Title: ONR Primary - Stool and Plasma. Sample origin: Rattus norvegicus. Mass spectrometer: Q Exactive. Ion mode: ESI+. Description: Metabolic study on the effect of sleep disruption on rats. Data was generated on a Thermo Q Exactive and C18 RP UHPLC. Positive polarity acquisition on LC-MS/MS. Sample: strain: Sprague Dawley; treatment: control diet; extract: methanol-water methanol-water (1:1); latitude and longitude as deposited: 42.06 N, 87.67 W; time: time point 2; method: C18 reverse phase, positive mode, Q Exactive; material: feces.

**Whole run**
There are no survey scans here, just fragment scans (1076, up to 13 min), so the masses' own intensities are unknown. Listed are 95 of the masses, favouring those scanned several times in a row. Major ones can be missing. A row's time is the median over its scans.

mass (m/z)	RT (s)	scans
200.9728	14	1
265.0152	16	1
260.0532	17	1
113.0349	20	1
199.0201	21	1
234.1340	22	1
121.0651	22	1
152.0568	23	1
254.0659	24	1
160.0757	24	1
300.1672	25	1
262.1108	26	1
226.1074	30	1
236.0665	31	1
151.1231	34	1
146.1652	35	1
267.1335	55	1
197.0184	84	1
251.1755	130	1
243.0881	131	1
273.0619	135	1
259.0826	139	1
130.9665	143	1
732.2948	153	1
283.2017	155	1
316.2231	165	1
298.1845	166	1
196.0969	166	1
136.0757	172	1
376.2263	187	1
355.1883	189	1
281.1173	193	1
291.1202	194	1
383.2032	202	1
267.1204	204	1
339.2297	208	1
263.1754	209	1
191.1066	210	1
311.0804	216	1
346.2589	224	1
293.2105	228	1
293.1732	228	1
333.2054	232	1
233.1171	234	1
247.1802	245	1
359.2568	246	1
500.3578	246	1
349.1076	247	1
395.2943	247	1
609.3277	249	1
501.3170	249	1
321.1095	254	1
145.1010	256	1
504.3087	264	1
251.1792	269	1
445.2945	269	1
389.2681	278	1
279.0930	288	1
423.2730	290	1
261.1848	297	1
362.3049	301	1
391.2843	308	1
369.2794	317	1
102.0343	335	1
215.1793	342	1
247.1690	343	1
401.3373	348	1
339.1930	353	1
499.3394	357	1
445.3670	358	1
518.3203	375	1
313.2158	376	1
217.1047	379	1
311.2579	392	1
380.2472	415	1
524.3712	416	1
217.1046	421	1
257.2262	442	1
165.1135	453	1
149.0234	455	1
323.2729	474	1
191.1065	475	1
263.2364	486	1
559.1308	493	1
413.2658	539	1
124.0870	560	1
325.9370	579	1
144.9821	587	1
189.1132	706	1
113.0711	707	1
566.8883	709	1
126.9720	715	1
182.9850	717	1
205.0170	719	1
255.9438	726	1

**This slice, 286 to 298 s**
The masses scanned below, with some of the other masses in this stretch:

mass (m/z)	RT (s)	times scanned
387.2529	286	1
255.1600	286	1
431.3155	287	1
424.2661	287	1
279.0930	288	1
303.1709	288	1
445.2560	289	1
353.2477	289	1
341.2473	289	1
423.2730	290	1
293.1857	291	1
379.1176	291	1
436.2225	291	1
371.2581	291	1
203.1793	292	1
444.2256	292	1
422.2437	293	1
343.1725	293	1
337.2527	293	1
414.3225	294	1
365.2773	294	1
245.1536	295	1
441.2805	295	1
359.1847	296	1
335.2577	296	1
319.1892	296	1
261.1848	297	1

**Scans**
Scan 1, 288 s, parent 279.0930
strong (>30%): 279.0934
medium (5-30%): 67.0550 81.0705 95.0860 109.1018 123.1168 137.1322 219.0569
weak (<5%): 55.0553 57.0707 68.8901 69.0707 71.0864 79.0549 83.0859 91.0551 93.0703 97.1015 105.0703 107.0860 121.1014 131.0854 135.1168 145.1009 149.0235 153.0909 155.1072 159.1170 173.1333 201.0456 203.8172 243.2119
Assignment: The ion is C18H16OP+.

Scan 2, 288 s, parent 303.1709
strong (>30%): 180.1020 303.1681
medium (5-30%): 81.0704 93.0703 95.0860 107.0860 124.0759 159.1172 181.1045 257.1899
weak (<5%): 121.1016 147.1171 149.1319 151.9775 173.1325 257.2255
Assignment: Ion formula probably C17H23N2O3+. Confidence 0.53.
Peak assignments:
- 81.0704 = C6H9+
- 93.0703 = C7H9+
- 95.0860 = C7H11+
- 107.0860 = C8H11+ (C9H12N2O3 lost)
- 121.1016 = C9H13+ (C8H10N2O3 lost)
- 124.0759 = C7H10NO+ (C10H13NO2 lost)
- 149.1319 = C11H17+ (C6H6N2O3 lost)
- 159.1172 = C12H15+ (C5H8N2O3 lost)
- 180.1020 = C10H14NO2+ (C7H9NO lost)
- 303.1681 = C17H23N2O3+ precursor

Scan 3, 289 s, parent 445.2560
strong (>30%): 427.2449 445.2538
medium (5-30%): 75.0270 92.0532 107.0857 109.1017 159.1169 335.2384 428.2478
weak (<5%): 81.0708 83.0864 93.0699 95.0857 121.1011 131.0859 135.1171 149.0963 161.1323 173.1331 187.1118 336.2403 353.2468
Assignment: Ion C24H38NaO6+, likely [M+Na]+ of C24H38O6; structure open. Confidence 0.87.
Peak assignments:
- 95.0857 = C7H11+
- 107.0857 = C8H11+
- 109.1017 = C8H13+
- 159.1169 = C12H15+
- 427.2449 = C24H36NaO5+ (H2O lost)
- 445.2538 = C24H38NaO6+ precursor

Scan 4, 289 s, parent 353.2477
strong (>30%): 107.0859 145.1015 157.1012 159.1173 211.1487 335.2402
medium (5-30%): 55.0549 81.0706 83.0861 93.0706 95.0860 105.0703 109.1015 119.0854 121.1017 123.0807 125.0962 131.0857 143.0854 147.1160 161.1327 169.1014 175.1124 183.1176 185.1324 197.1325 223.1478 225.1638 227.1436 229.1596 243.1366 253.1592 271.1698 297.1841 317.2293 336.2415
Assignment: The ion is C24H33O2+. Confidence 0.99. Class: Steroids and steroid derivatives.
Peak assignments:
- 55.0549 = C4H7+
- 81.0706 = C6H9+
- 83.0861 = C6H11+
- 93.0706 = C7H9+
- 95.0860 = C7H11+
- 105.0703 = C8H9+
- 107.0859 = C8H11+
- 109.1015 = C8H13+
- 119.0854 = C9H11+
- 121.1017 = C9H13+
- 123.0807 = C8H11O+
- 125.0962 = C8H13O+
- 131.0857 = C10H11+
- 143.0854 = C11H11+
- 145.1015 = C11H13+
- 157.1012 = C12H13+ (C12H20O2 lost)
- 159.1173 = C12H15+ (C12H18O2 lost)
- 161.1327 = C12H17+ (C12H16O2 lost)
- 169.1014 = C13H13+ (C11H20O2 lost)
- 175.1124 = C12H15O+ (C12H18O lost)
- 183.1176 = C14H15+ (C10H18O2 lost)
- 185.1324 = C14H17+ (C10H16O2 lost)
- 197.1325 = C15H17+ (C9H16O2 lost)
- 211.1487 = C16H19+ (C8H14O2 lost)
- 223.1478 = C17H19+ (C7H14O2 lost)
- 225.1638 = C17H21+ (C7H12O2 lost)
- 227.1436 = C16H19O+ (C8H14O lost)
- 229.1596 = C16H21O+ (C8H12O lost)
- 253.1592 = C18H21O+ (C6H12O lost)
- 271.1698 = C18H23O2+ (C6H10 lost)

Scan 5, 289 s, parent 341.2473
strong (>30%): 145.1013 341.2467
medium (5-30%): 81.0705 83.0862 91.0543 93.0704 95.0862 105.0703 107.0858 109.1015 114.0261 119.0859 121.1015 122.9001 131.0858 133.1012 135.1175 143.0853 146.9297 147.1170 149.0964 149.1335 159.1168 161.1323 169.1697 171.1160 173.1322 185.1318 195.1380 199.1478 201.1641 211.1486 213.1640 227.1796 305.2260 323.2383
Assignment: The ion is C23H33O2+. Confidence 1.00. Class: Steroids and steroid derivatives.
Peak assignments:
- 81.0705 = C6H9+
- 83.0862 = C6H11+
- 91.0543 = C7H7+
- 93.0704 = C7H9+
- 95.0862 = C7H11+
- 105.0703 = C8H9+
- 107.0858 = C8H11+
- 109.1015 = C8H13+
- 119.0859 = C9H11+
- 121.1015 = C9H13+
- 131.0858 = C10H11+
- 133.1012 = C10H13+
- 135.1175 = C10H15+
- 143.0853 = C11H11+ (C12H22O2 lost)
- 145.1013 = C11H13+ (C12H20O2 lost)
- 147.1170 = C11H15+ (C12H18O2 lost)
- 149.0964 = C10H13O+ (C13H20O lost)
- 149.1335 = C11H17+ (C12H16O2 lost)
- 159.1168 = C12H15+ (C11H18O2 lost)
- 161.1323 = C12H17+ (C11H16O2 lost)
- 173.1322 = C13H17+ (C10H16O2 lost)
- 195.1380 = C12H19O2+ (C11H14 lost)
- 199.1478 = C15H19+ (C8H14O2 lost)
- 201.1641 = C15H21+ (C8H12O2 lost)
- 211.1486 = C16H19+ (C7H14O2 lost)
- 213.1640 = C16H21+ (C7H12O2 lost)
- 227.1796 = C17H23+ (C6H10O2 lost)
- 305.2260 = C23H29+ (2 H2O lost)
- 323.2383 = C23H31O+ (H2O lost)
- 341.2467 = C23H33O2+ precursor

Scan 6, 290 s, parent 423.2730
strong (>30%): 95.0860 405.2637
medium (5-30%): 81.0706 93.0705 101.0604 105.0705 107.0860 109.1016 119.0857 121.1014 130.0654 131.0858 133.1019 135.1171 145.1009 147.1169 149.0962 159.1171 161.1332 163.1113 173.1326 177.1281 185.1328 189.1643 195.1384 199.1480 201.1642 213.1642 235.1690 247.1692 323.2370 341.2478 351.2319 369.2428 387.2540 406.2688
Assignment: Elutes with scan 3, and the two masses fit one molecule, C24H38O6, as [M+Na]+ there and [M+H]+ here. So this ion is probably C24H39O6+.
Peak assignments:
- 81.0706 = C6H9+
- 93.0705 = C7H9+
- 95.0860 = C7H11+
- 101.0604 = C5H9O2+
- 105.0705 = C8H9+
- 107.0860 = C8H11+
- 109.1016 = C8H13+
- 119.0857 = C9H11+
- 121.1014 = C9H13+
- 131.0858 = C10H11+
- 133.1019 = C10H13+
- 135.1171 = C10H15+
- 145.1009 = C11H13+
- 147.1169 = C11H15+
- 149.0962 = C10H13O+
- 159.1171 = C12H15+
- 161.1332 = C12H17+
- 163.1113 = C11H15O+
- 173.1326 = C13H17+
- 177.1281 = C12H17O+
- 185.1328 = C14H17+
- 189.1643 = C14H21+
- 195.1384 = C12H19O2+
- 199.1480 = C15H19+
- 201.1642 = C15H21+
- 213.1642 = C16H21+
- 235.1690 = C15H23O2+ (C9H16O4 lost)
- 247.1692 = C16H23O2+ (C8H16O4 lost)
- 323.2370 = C23H31O+
- 341.2478 = C23H33O2+
- 351.2319 = C24H31O2+
- 369.2428 = C24H33O3+ (3 H2O lost)
- 387.2540 = C24H35O4+ (2 H2O lost)
- 405.2637 = C24H37O5+ (H2O lost)

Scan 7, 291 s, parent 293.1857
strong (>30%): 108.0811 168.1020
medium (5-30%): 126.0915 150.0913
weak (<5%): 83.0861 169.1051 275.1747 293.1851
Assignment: The ion is C16H25N2O3+. Confidence 0.98.
Peak assignments:
- 108.0811 = C7H10N+ (C9H15NO3 lost)
- 126.0915 = C7H12NO+ (C9H13NO2 lost)
- 150.0913 = C9H12NO+ (C7H13NO2 lost)
- 168.1020 = C9H14NO2+ (C7H11NO lost)
- 293.1851 = C16H25N2O3+ precursor

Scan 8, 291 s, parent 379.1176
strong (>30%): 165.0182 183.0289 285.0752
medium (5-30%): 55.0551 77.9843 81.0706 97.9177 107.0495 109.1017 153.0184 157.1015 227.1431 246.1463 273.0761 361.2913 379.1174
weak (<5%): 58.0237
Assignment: Ion C22H19O6+, likely [M+H]+ of C22H18O6; structure open. Confidence 0.97. Class: Diarylheptanoids.
Peak assignments:
- 55.0551 = C4H7+
- 81.0706 = C6H9+
- 107.0495 = C7H7O+
- 153.0184 = C7H5O4+
- 157.1015 = C12H13+
- 165.0182 = C8H5O4+
- 183.0289 = C8H7O5+ (C14H12O lost)
- 273.0761 = C15H13O5+ (C7H6O lost)
- 379.1174 = C22H19O6+ precursor
Chance of each structure for C22H18O6 [M+H]+:
- Phelligrin A, O=C1CC(c2ccc(O)cc2)Oc2cc(O)c(Cc3ccccc3O)c(O)c21 0.13
- O=C1CC(c2ccc(O)cc2)Oc2c(Cc3ccccc3O)c(O)cc(O)c21 (in silico) 0.04
- not listed 0.83

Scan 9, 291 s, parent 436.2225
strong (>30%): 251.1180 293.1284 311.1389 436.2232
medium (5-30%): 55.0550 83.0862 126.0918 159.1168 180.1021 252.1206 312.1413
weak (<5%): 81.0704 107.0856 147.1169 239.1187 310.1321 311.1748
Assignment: Candidate ion formulas, none certain: C25H30N3O4+ 0.81. The first would be C25H29N3O4 as [M+H]+. Assuming C25H30N3O4+: fragments: 311.1389 C18H19N2O3+, 293.1284 C18H17N2O2+, 251.1180 C16H15N2O+, 239.1187 C15H15N2O+, 180.1021 C10H14NO2+, 159.1168 C12H15+, 126.0918 C7H12NO+, 83.0862 C6H11+, 55.0550 C4H7+.

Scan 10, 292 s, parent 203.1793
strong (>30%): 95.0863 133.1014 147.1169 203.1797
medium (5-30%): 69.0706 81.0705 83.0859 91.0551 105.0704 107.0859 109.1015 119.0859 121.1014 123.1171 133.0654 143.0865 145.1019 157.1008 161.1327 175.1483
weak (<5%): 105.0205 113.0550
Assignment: The ion is C15H23+. Confidence 1.00.
Peak assignments:
- 69.0706 = C5H9+ (C10H14 lost)
- 81.0705 = C6H9+ (C9H14 lost)
- 83.0859 = C6H11+ (C9H12 lost)
- 91.0551 = C7H7+ (C8H16 lost)
- 95.0863 = C7H11+ (C8H12 lost)
- 105.0704 = C8H9+ (C7H14 lost)
- 107.0859 = C8H11+ (C7H12 lost)
- 109.1015 = C8H13+ (C7H10 lost)
- 119.0859 = C9H11+ (C6H12 lost)
- 121.1014 = C9H13+ (C6H10 lost)
- 123.1171 = C9H15+ (C6H8 lost)
- 133.1014 = C10H13+ (C5H10 lost)
- 145.1019 = C11H13+ (C4H10 lost)
- 147.1169 = C11H15+ (C4H8 lost)
- 161.1327 = C12H17+ (C3H6 lost)
- 175.1483 = C13H19+ (C2H4 lost)
- 203.1797 = C15H23+ precursor

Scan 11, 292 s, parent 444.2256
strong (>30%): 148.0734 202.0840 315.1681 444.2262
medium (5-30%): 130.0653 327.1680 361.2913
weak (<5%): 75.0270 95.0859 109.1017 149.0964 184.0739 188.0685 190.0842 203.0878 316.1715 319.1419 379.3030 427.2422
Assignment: Ion formula probably C25H31N3NaO3+. Confidence 0.89.
Peak assignments:
- 95.0859 = C7H11+
- 130.0653 = C9H8N+
- 148.0734 = C7H11NNaO+
- 188.0685 = C9H11NNaO2+
- 190.0842 = C9H13NNaO2+
- 202.0840 = C10H13NNaO2+
- 315.1681 = C16H24N2NaO3+ (C9H7N lost)
- 319.1419 = C18H20N2NaO2+ (C7H11NO lost)
- 327.1680 = C17H24N2NaO3+ (C8H7N lost)
- 444.2262 = C25H31N3NaO3+ precursor

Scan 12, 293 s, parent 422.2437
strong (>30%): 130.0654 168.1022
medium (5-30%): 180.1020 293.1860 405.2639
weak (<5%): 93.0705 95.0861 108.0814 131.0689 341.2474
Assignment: Ion C25H32N3O3+, likely [M+H]+ of C25H31N3O3; structure open. Confidence 0.76.
Peak assignments:
- 130.0654 = C9H8N+
- 168.1022 = C9H14NO2+
- 180.1020 = C10H14NO2+
- 293.1860 = C16H25N2O3+ (C9H7N lost)

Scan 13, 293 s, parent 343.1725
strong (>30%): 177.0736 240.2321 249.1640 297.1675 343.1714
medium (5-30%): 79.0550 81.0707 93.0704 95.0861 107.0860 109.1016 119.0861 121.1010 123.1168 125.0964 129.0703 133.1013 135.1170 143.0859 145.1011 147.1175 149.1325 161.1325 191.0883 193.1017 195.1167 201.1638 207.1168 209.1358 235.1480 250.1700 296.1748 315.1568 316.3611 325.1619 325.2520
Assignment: Ion formula probably C21H27O2S+. Confidence 0.58.
Peak assignments:
- 79.0550 = C6H7+
- 81.0707 = C6H9+
- 93.0704 = C7H9+
- 95.0861 = C7H11+
- 107.0860 = C8H11+
- 109.1016 = C8H13+
- 119.0861 = C9H11+
- 121.1010 = C9H13+
- 123.1168 = C9H15+
- 125.0964 = C8H13O+
- 129.0703 = C10H9+
- 133.1013 = C10H13+
- 135.1170 = C10H15+
- 143.0859 = C11H11+
- 145.1011 = C11H13+ (C10H14O2S lost)
- 147.1175 = C11H15+ (C10H12O2S lost)
- 149.1325 = C11H17+ (C10H10O2S lost)
- 161.1325 = C12H17+ (C9H10O2S lost)
- 177.0736 = C11H13S+ (C10H14O2 lost)
- 193.1017 = C15H13+ (C6H14O2S lost)
- 195.1167 = C15H15+ (C6H12O2S lost)
- 201.1638 = C15H21+ (C6H6O2S lost)
- 207.1168 = C16H15+ (C5H12O2S lost)
- 209.1358 = C13H21S+ (C8H6O2 lost)
- 235.1480 = C18H19+ (C3H8O2S lost)
- 249.1640 = C19H21+ (C2H6O2S lost)
- 297.1675 = C20H25S+ (CH2O2 lost)
- 325.1619 = C21H25OS+ (H2O lost)
- 343.1714 = C21H27O2S+ precursor

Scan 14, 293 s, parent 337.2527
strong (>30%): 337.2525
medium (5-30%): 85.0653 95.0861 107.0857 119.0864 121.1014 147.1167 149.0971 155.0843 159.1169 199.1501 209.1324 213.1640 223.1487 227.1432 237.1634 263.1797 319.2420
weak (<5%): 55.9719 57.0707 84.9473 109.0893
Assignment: Ion formula probably C24H33O+. Confidence 0.65.
Peak assignments:
- 57.0707 = C4H9+
- 85.0653 = C5H9O+
- 95.0861 = C7H11+
- 107.0857 = C8H11+
- 119.0864 = C9H11+
- 121.1014 = C9H13+
- 147.1167 = C11H15+ (C13H18O lost)
- 149.0971 = C10H13O+ (C14H20 lost)
- 159.1169 = C12H15+ (C12H18O lost)
- 209.1324 = C16H17+ (C8H16O lost)
- 213.1640 = C16H21+ (C8H12O lost)
- 223.1487 = C17H19+ (C7H14O lost)
- 227.1432 = C16H19O+ (C8H14 lost)
- 237.1634 = C18H21+ (C6H12O lost)
- 263.1797 = C20H23+ (C4H10O lost)
- 319.2420 = C24H31+ (H2O lost)
- 337.2525 = C24H33O+ precursor

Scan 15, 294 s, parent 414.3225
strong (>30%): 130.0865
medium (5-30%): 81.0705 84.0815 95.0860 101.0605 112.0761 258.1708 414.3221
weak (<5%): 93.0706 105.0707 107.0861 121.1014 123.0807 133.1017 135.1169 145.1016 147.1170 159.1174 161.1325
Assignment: Ion formula probably C23H44NO5+. This scan alone may not settle the call. Confidence 0.75.
Peak assignments:
- 81.0705 = C6H9+
- 84.0815 = C5H10N+
- 95.0860 = C7H11+
- 101.0605 = C5H9O2+
- 107.0861 = C8H11+
- 112.0761 = C6H10NO+
- 130.0865 = C6H12NO2+
- 133.1017 = C10H13+
- 147.1170 = C11H15+
- 258.1708 = C13H24NO4+ (C10H20O lost)
- 414.3221 = C23H44NO5+ precursor

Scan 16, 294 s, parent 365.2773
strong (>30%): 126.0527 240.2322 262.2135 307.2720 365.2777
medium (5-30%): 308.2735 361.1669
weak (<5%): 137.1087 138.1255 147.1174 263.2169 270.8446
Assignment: Lauramidopropyl betaine, CCCCCCCCCCCC(=O)NCCC[N+](C)(C)CC(=O)[O-] or a close isomer (C19H38N2O3, [M+Na]+). Confidence 0.93. Class: Carboxylic acids and derivatives.
Peak assignments:
- 126.0527 = C4H9NNaO2+
- 138.1255 = C7H17NNa+
- 147.1174 = C11H15+
- 240.2322 = C15H30NO+ (C4H8NNaO2 lost)
- 307.2720 = C17H36N2NaO+ (C2H2O2 lost)
- 365.2777 = C19H38N2NaO3+ precursor

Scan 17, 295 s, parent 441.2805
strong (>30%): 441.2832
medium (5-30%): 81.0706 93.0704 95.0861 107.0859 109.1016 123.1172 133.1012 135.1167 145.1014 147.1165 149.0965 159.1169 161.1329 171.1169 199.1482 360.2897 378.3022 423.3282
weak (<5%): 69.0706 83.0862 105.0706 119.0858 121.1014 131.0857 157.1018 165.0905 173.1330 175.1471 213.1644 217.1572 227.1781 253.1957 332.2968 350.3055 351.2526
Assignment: Low-mass fragments fit 173.1330 C13H17+, 171.1169 C13H15+, 161.1329 C12H17+, 159.1169 C12H15+, 157.1018 C12H13+, 149.0965 C10H13O+, 145.1014 C11H13+, 135.1167 C10H15+, 133.1012 C10H13+, 131.0857 C10H11+, 123.1172 C9H15+, 121.1014 C9H13+, 119.0858 C9H11+, 109.1016 C8H13+, 107.0859 C8H11+, 105.0706 C8H9+, 95.0861 C7H11+, 93.0704 C7H9+, 83.0862 C6H11+, 81.0706 C6H9+, 69.0706 C5H9+.

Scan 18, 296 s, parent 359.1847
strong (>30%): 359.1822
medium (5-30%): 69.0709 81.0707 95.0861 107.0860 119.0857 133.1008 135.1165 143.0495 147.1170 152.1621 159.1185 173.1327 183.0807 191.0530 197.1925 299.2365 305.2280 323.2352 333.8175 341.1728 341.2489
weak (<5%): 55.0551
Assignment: Low-mass fragments fit 173.1327 C13H17+, 147.1170 C11H15+, 119.0857 C9H11+, 107.0860 C8H11+, 95.0861 C7H11+.

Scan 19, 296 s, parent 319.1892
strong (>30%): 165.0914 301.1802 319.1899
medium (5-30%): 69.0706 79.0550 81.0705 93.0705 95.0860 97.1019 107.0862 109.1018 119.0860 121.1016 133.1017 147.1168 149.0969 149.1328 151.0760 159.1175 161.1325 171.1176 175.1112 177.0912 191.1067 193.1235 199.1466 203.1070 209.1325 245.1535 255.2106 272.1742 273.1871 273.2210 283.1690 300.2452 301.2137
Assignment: Ion C19H27O4+, likely [M+H]+ of C19H26O4; structure open. Confidence 0.78.
Peak assignments:
- 69.0706 = C5H9+
- 79.0550 = C6H7+
- 81.0705 = C6H9+
- 93.0705 = C7H9+
- 95.0860 = C7H11+
- 97.1019 = C7H13+
- 107.0862 = C8H11+
- 109.1018 = C8H13+
- 119.0860 = C9H11+
- 121.1016 = C9H13+ (C10H14O4 lost)
- 133.1017 = C10H13+ (C9H14O4 lost)
- 147.1168 = C11H15+ (C8H12O4 lost)
- 149.0969 = C10H13O+ (C9H14O3 lost)
- 149.1328 = C11H17+ (C8H10O4 lost)
- 151.0760 = C9H11O2+ (C10H16O2 lost)
- 159.1175 = C12H15+ (C7H12O4 lost)
- 161.1325 = C12H17+ (C7H10O4 lost)
- 165.0914 = C10H13O2+ (C9H14O2 lost)
- 171.1176 = C13H15+ (C6H12O4 lost)
- 175.1112 = C12H15O+ (C7H12O3 lost)
- 177.0912 = C11H13O2+ (C8H14O2 lost)
- 191.1067 = C12H15O2+ (C7H12O2 lost)
- 193.1235 = C12H17O2+ (C7H10O2 lost)
- 203.1070 = C13H15O2+ (C6H12O2 lost)
- 209.1325 = C16H17+
- 245.1535 = C16H21O2+ (C3H6O2 lost)
- 283.1690 = C19H23O2+ (2 H2O lost)
- 301.1802 = C19H25O3+ (H2O lost)
- 319.1899 = C19H27O4+ precursor
Chance of each structure for C19H26O4 [M+H]+:
- Cc1c(C)c2c(c(C)c1O)C=CC(C)(CCCC(C)C(=O)O)O2 (in silico) 0.12
- not listed 0.88

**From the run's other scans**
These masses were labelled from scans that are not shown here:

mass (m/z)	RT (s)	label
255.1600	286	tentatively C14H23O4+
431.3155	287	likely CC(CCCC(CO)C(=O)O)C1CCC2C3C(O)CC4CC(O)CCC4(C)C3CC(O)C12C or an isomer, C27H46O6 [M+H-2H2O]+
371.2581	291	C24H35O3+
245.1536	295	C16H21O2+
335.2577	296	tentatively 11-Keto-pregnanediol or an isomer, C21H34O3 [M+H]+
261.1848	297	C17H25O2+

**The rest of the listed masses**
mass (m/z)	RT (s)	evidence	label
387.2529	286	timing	probably [M+H-2H2O]+ of the molecule that gives 423.2730 (C24H38O6)
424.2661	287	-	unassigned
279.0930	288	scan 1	probably C18H16OP+
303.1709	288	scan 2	tentatively C17H23N2O3+
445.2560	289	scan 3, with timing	probably [M+Na]+ of the molecule that gives 423.2730 (C24H38O6)
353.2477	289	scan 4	C24H33O2+
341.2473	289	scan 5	C23H33O2+
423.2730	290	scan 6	probably C24H38O6 [M+H]+
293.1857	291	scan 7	C16H25N2O3+
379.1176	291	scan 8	probably C22H18O6 [M+H]+
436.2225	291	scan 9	unassigned
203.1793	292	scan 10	C15H23+
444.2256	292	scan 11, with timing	probably [M+Na]+ of the molecule that gives 422.2437 (C25H31N3O3)
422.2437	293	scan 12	probably C25H31N3O3 [M+H]+
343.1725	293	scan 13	tentatively C21H27O2S+
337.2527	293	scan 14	tentatively C24H33O+
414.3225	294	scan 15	tentatively C23H44NO5+
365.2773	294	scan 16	Lauramidopropyl betaine or an isomer, C19H38N2O3 [M+Na]+, usually a lab contaminant
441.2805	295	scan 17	unassigned
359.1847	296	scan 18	unassigned
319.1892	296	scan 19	probably C19H26O4 [M+H]+

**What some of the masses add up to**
- At 290 s, 3 masses probably come from one molecule, C24H38O6: 423.2730 [M+H]+, 445.2560 [M+Na]+ and 387.2529 [M+H-2H2O]+.
- At 293 s, 2 masses probably come from one molecule, C25H31N3O3: 422.2437 [M+H]+ and 444.2256 [M+Na]+.